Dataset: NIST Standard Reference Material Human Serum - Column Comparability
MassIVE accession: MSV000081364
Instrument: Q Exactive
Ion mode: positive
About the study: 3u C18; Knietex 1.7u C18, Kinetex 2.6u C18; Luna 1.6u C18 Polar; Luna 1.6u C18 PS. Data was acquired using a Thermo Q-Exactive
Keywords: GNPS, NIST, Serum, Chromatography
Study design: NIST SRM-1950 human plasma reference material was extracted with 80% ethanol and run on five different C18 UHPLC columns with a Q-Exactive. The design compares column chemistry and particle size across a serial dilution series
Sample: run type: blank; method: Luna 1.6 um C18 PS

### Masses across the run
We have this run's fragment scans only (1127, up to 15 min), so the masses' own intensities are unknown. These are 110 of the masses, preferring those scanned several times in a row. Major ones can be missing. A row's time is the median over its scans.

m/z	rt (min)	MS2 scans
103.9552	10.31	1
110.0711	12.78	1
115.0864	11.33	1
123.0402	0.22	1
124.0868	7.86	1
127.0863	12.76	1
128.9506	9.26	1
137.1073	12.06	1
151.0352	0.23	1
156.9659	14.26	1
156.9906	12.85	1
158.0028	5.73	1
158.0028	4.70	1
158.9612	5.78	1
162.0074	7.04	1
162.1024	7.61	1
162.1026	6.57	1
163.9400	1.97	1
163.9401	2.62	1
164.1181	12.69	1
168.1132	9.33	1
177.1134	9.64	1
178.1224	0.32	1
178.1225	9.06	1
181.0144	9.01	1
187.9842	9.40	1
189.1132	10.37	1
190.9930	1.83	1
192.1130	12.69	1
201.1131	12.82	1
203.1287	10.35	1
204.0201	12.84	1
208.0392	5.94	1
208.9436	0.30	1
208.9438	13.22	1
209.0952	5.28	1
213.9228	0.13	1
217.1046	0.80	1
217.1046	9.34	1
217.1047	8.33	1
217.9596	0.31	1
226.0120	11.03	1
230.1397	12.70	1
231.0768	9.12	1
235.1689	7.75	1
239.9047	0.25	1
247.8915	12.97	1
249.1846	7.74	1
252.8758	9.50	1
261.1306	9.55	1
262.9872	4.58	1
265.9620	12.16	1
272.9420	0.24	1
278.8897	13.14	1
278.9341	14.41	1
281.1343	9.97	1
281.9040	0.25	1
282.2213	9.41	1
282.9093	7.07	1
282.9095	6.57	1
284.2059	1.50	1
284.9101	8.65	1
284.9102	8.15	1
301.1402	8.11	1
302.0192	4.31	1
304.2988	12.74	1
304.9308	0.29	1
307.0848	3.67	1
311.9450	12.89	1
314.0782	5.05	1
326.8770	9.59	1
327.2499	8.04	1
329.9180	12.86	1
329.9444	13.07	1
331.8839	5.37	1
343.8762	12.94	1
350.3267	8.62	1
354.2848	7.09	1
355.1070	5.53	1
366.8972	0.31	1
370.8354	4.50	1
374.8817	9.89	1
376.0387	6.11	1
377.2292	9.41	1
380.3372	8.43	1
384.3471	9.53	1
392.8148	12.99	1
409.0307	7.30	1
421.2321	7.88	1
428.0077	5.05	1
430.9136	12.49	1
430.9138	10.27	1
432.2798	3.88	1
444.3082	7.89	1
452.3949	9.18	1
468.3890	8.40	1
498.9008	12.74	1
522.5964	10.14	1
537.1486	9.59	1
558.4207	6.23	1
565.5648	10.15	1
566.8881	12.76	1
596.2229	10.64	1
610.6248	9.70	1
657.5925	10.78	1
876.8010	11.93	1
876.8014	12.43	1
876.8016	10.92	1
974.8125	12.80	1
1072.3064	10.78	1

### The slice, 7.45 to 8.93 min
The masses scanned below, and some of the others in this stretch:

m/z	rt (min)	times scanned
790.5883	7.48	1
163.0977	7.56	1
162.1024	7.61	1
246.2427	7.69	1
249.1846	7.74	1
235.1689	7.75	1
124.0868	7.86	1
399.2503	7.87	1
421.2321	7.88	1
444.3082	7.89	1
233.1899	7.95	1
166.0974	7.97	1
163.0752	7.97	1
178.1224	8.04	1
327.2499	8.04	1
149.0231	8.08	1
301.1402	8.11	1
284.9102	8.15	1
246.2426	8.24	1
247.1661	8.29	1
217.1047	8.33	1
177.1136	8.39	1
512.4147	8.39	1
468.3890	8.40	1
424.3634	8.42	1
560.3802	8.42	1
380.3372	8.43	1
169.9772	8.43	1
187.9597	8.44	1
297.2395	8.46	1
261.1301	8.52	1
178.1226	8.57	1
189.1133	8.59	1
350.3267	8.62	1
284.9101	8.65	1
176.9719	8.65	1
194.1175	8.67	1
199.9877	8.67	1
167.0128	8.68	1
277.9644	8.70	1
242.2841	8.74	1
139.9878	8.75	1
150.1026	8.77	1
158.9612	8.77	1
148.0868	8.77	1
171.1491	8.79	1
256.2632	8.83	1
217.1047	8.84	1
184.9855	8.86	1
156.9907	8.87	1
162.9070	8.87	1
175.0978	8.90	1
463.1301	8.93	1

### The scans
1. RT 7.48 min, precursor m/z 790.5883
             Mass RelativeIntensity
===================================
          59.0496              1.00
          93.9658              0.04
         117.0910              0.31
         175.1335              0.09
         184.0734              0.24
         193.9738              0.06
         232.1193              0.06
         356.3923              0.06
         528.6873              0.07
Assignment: [M+NH4]+ of C39H80O14, probably CC(O)COC(C)COC(C)COC(C)COC(C)COC(C)COC(C)COC(C)COC(C)COC(C)COC(C)COC(C)COC(C)CO. (p = 0.72). Likely class: Organooxygen compounds. This scan alone may not settle the call.
Peak assignments: 59.0496 C3H7O+; 117.0910 C6H13O2+; 175.1335 C9H19O3+; 232.1193 C10H18NO5+; 356.3923 C23H50NO+
Ranked candidates for C39H80O14 [M+NH4]+: CC(O)COC(C)COC(C)COC(C)COC(C)COC(C)COC(C)COC(C)COC(C)COC(C)COC(C)COC(C)COC(C)CO (72%); something else (28%)

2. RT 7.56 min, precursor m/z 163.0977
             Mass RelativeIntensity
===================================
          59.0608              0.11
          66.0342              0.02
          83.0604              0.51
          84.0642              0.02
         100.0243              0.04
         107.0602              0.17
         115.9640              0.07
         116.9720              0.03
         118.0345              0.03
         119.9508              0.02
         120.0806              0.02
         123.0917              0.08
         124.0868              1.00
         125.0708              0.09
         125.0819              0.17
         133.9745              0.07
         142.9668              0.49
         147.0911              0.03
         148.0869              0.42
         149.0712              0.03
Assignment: Best ion formula, uncertain: C8H11N4+. (p = 0.73).
Peak assignments: 59.0608 C2H7N2+; 83.0604 C4H7N2+ loss of C4H4N2; 107.0602 C6H7N2+ loss of C2H4N2; 123.0917 C7H11N2+ loss of CN2; 124.0868 C6H10N3+ loss of C2HN; 125.0819 C5H9N4+ loss of C3H2

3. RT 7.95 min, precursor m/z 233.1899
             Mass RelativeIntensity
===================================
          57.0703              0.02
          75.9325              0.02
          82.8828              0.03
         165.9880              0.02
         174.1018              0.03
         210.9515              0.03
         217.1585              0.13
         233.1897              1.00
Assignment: Ranked ion formulas (unconfirmed): C16H25O+ 0.13. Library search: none.

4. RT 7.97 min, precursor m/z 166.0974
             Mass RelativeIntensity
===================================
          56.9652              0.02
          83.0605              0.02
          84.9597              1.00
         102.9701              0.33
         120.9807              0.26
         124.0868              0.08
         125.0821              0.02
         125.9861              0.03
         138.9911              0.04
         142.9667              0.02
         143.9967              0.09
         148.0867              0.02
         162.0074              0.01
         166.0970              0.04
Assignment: Best ion formula, uncertain: C8H12N3O+. This spectrum alone may not be enough to confirm it. Some main peaks are unassigned, so the spectrum may be mixed.

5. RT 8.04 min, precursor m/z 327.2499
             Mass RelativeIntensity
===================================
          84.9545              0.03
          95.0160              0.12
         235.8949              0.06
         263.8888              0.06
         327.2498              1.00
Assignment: Composition C17H36NaO4+; not identified further. Another ion of the same compound would help confirm this.

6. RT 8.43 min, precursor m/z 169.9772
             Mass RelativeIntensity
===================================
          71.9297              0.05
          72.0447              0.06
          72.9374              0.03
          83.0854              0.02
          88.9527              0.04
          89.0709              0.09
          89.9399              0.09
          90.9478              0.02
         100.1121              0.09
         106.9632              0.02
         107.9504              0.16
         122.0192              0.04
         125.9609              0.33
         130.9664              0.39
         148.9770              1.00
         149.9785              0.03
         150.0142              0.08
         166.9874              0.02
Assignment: Reads as inorganic or metal-containing ion. (p = 0.80)

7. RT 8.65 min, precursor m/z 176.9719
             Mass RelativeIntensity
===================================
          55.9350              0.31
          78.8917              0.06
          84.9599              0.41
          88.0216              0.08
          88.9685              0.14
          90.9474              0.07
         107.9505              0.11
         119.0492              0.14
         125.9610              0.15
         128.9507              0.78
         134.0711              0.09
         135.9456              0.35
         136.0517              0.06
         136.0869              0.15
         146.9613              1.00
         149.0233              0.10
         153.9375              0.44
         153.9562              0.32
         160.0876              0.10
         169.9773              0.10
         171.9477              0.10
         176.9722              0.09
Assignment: Reads as inorganic or metal-containing ion. (p = 0.80)

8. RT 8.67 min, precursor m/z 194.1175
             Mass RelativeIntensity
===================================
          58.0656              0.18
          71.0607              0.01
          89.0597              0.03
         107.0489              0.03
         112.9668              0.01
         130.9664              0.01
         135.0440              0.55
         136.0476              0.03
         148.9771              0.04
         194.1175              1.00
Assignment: Likely formula C11H15NO2 ([M+H]+, ion C11H16NO2+). (p = 0.87).
Peak assignments: 58.0656 C3H8N+; 107.0489 C7H7O+ loss of C4H9NO; 135.0440 C8H7O2+ loss of C3H9N; 194.1175 C11H16NO2+ (precursor)
Ranked candidates for C11H15NO2 [M+H]+: Butyl 4-aminobenzoate, CCCCOC(=O)c1ccc(N)cc1 (36%); pentyl pyridine-4-carboxylate, CCCCCOC(=O)c1ccncc1 (4%); something else (60%)

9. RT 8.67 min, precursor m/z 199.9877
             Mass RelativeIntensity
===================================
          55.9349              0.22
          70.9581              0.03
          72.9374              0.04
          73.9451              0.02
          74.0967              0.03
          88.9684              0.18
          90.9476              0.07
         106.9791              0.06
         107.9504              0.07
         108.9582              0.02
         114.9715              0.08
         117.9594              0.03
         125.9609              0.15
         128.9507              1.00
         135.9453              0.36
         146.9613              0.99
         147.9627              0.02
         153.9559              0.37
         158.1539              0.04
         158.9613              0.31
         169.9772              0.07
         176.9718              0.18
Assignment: Reads as inorganic or metal-containing ion. (p = 0.80)

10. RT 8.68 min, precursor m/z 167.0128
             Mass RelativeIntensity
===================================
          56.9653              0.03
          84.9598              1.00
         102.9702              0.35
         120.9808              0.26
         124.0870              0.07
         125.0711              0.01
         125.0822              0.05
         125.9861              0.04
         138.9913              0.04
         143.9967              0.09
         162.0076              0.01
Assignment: Reads as inorganic or metal-containing ion. (p = 0.80)

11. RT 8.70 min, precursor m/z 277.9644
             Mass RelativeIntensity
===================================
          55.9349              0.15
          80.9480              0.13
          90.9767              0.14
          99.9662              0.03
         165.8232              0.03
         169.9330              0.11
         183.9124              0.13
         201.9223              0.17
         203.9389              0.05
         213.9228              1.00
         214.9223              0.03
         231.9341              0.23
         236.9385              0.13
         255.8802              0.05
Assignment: Reads as inorganic or metal-containing ion. (p = 0.80)

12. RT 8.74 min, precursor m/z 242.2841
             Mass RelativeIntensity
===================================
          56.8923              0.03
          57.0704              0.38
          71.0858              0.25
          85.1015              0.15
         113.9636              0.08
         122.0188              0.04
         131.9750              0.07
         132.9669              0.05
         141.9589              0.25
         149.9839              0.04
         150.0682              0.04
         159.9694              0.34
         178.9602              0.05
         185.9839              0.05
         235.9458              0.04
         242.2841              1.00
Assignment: Composition C16H36N+; not identified further. This scan alone may not settle the call.

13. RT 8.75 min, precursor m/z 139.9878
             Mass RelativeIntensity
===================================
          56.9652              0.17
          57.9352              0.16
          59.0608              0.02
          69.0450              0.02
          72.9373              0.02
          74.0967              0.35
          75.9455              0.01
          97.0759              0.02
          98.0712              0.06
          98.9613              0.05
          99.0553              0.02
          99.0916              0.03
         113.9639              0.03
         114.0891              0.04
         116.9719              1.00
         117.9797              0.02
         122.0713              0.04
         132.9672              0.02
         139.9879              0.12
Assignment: Reads as inorganic or metal-containing ion. This scan alone may not settle the call. (p = 0.78)

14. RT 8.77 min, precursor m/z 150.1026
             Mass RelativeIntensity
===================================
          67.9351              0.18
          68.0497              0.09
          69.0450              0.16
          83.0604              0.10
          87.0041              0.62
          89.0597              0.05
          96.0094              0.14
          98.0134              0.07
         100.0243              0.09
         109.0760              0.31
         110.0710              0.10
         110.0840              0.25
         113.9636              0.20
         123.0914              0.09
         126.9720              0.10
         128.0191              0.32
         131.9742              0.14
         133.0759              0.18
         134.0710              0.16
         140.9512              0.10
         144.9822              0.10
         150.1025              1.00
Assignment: Composition C8H12N3+; not identified further. This scan alone may not settle the call.

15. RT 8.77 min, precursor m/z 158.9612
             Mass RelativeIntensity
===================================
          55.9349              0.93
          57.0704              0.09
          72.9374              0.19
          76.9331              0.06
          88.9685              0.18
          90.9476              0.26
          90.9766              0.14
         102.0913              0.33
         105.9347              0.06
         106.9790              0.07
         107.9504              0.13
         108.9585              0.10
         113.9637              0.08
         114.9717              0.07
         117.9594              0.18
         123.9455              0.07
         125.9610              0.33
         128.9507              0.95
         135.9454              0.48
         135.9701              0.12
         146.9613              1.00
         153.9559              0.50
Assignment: Reads as inorganic or metal-containing ion. (p = 0.80)

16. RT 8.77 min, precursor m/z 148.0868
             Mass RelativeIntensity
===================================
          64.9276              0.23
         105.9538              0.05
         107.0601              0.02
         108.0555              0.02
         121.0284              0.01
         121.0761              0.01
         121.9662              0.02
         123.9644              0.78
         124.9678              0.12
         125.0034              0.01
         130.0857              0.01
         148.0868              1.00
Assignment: Best ion formula, uncertain: C8H10N3+. This scan alone may not settle the call. Some main peaks are unassigned, so the spectrum may be mixed.

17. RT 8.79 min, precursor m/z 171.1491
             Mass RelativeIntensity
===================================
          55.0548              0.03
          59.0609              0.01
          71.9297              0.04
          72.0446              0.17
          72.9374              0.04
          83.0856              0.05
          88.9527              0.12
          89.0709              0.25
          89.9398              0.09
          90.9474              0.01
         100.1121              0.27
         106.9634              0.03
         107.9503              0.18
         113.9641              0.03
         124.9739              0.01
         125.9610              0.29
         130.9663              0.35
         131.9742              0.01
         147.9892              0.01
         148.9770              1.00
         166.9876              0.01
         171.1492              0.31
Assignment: Best ion formula, uncertain: C9H19N2O+. Some main peaks are unassigned, so the spectrum may be mixed.

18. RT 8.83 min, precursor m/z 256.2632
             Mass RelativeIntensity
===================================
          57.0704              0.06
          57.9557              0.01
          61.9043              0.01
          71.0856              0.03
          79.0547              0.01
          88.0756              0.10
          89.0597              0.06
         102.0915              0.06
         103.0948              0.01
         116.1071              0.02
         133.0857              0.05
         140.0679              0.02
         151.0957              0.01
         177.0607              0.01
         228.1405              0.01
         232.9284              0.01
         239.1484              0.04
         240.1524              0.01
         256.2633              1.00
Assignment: [M+H]+ of C16H33NO; probably Palmitamide, CCCCCCCCCCCCCCCC(N)=O or a near isomer. (p = 0.84). Likely class: Fatty Acyls.
Peak assignments: 57.0704 C4H9+; 71.0856 C5H11+; 79.0547 C6H7+; 88.0756 C4H10NO+; 102.0915 C5H12NO+; 116.1071 C6H14NO+; 256.2633 C16H34NO+ (precursor)

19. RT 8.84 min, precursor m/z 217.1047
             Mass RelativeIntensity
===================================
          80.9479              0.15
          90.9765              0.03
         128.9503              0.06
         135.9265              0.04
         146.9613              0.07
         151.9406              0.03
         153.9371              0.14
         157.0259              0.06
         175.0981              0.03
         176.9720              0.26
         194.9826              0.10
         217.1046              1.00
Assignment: Reads as inorganic or metal-containing ion. (p = 0.80)

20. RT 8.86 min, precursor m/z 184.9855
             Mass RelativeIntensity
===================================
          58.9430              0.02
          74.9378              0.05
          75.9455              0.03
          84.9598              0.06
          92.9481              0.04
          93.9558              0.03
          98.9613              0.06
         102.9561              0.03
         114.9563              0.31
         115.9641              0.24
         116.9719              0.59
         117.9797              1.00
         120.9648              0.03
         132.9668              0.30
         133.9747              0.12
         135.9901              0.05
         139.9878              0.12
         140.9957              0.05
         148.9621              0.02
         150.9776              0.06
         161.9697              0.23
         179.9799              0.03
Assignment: Reads as inorganic or metal-containing ion. (p = 0.80)

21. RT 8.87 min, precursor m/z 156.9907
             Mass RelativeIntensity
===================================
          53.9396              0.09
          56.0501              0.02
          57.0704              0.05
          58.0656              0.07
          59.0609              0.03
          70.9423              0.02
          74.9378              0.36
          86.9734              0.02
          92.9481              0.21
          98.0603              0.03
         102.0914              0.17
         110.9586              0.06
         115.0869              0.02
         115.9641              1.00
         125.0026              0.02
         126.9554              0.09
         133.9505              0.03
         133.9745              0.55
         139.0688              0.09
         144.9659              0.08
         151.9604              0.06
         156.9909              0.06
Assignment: Reads as inorganic or metal-containing ion. (p = 0.80)

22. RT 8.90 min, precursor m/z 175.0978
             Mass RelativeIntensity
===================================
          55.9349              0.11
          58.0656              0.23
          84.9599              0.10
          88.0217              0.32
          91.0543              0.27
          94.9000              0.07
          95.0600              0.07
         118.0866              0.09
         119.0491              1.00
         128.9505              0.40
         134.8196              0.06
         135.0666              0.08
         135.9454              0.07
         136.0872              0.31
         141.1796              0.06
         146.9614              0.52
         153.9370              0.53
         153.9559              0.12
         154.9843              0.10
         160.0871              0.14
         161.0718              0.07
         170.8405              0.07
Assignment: Composition C9H11N4+; not identified further. This scan alone may not settle the call. Some main peaks are unassigned, so the spectrum may be mixed.

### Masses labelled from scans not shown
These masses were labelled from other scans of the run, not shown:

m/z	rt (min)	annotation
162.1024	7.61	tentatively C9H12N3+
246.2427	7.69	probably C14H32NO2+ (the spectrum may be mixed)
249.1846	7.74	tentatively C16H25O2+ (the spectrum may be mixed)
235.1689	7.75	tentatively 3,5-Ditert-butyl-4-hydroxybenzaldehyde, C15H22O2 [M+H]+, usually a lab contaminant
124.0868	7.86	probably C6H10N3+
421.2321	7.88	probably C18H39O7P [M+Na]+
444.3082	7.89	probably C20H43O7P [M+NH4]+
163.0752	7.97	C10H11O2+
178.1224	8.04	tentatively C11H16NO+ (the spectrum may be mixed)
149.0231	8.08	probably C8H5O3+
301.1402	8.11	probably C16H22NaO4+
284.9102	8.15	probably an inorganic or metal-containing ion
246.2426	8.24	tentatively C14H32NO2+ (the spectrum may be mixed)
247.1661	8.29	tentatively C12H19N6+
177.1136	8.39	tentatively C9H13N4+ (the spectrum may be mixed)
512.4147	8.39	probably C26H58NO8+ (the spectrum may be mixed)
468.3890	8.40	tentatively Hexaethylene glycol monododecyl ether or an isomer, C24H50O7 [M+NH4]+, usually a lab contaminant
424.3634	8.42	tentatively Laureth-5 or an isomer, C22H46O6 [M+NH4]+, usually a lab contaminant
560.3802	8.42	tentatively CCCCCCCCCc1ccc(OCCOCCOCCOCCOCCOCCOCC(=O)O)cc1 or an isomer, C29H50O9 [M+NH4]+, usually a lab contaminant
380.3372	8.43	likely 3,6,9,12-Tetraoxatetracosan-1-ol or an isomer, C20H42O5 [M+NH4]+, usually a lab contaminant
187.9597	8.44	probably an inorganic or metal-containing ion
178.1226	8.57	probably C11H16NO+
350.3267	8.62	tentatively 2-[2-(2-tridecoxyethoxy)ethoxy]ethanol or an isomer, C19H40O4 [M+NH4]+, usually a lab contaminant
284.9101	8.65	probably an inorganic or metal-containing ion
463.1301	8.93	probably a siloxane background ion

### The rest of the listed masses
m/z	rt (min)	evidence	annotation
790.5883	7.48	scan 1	likely CC(O)COC(C)COC(C)COC(C)COC(C)COC(C)COC(C)COC(C)COC(C)COC(C)COC(C)COC(C)COC(C)CO, C39H80O14 [M+NH4]+, usually a lab contaminant
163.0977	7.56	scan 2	tentatively C8H11N4+
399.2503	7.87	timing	probably [M+H]+ of the molecule that gives 421.2321 (C18H39O7P)
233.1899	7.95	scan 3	not assigned
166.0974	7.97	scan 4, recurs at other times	tentatively C8H12N3O+ (the spectrum may be mixed) (perhaps background, or a peak's tail)
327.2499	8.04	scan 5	probably C17H36NaO4+
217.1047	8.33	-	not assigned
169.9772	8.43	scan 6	probably an inorganic or metal-containing ion
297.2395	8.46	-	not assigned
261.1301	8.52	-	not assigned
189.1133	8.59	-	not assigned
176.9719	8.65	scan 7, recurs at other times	probably an inorganic or metal-containing ion (perhaps background, or a peak's tail)
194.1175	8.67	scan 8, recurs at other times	probably C11H15NO2 [M+H]+ (perhaps background, or a peak's tail)
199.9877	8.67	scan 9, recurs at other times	probably an inorganic or metal-containing ion (perhaps background, or a peak's tail)
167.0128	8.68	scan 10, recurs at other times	probably an inorganic or metal-containing ion (perhaps background, or a peak's tail)
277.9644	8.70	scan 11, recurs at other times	probably an inorganic or metal-containing ion (perhaps background, or a peak's tail)
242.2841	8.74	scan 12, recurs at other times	probably C16H36N+ (perhaps background, or a peak's tail)
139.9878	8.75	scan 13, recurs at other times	probably an inorganic or metal-containing ion (perhaps background, or a peak's tail)
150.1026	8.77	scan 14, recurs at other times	probably C8H12N3+ (perhaps background, or a peak's tail)
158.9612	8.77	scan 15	probably an inorganic or metal-containing ion
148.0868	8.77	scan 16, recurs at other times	tentatively C8H10N3+ (the spectrum may be mixed) (perhaps background, or a peak's tail)
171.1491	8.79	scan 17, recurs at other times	tentatively C9H19N2O+ (the spectrum may be mixed) (perhaps background, or a peak's tail)
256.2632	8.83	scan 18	likely Palmitamide or an isomer, C16H33NO [M+H]+, usually a lab contaminant
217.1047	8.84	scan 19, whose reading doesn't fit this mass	not assigned
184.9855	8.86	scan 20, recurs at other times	probably an inorganic or metal-containing ion (perhaps background, or a peak's tail)
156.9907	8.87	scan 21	probably an inorganic or metal-containing ion
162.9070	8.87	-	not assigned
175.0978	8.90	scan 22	probably C9H11N4+ (the spectrum may be mixed)

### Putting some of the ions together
- At 7.88 min, 2 masses probably come from one molecule, C18H39O7P: 421.2321 [M+Na]+ and 399.2503 [M+H]+.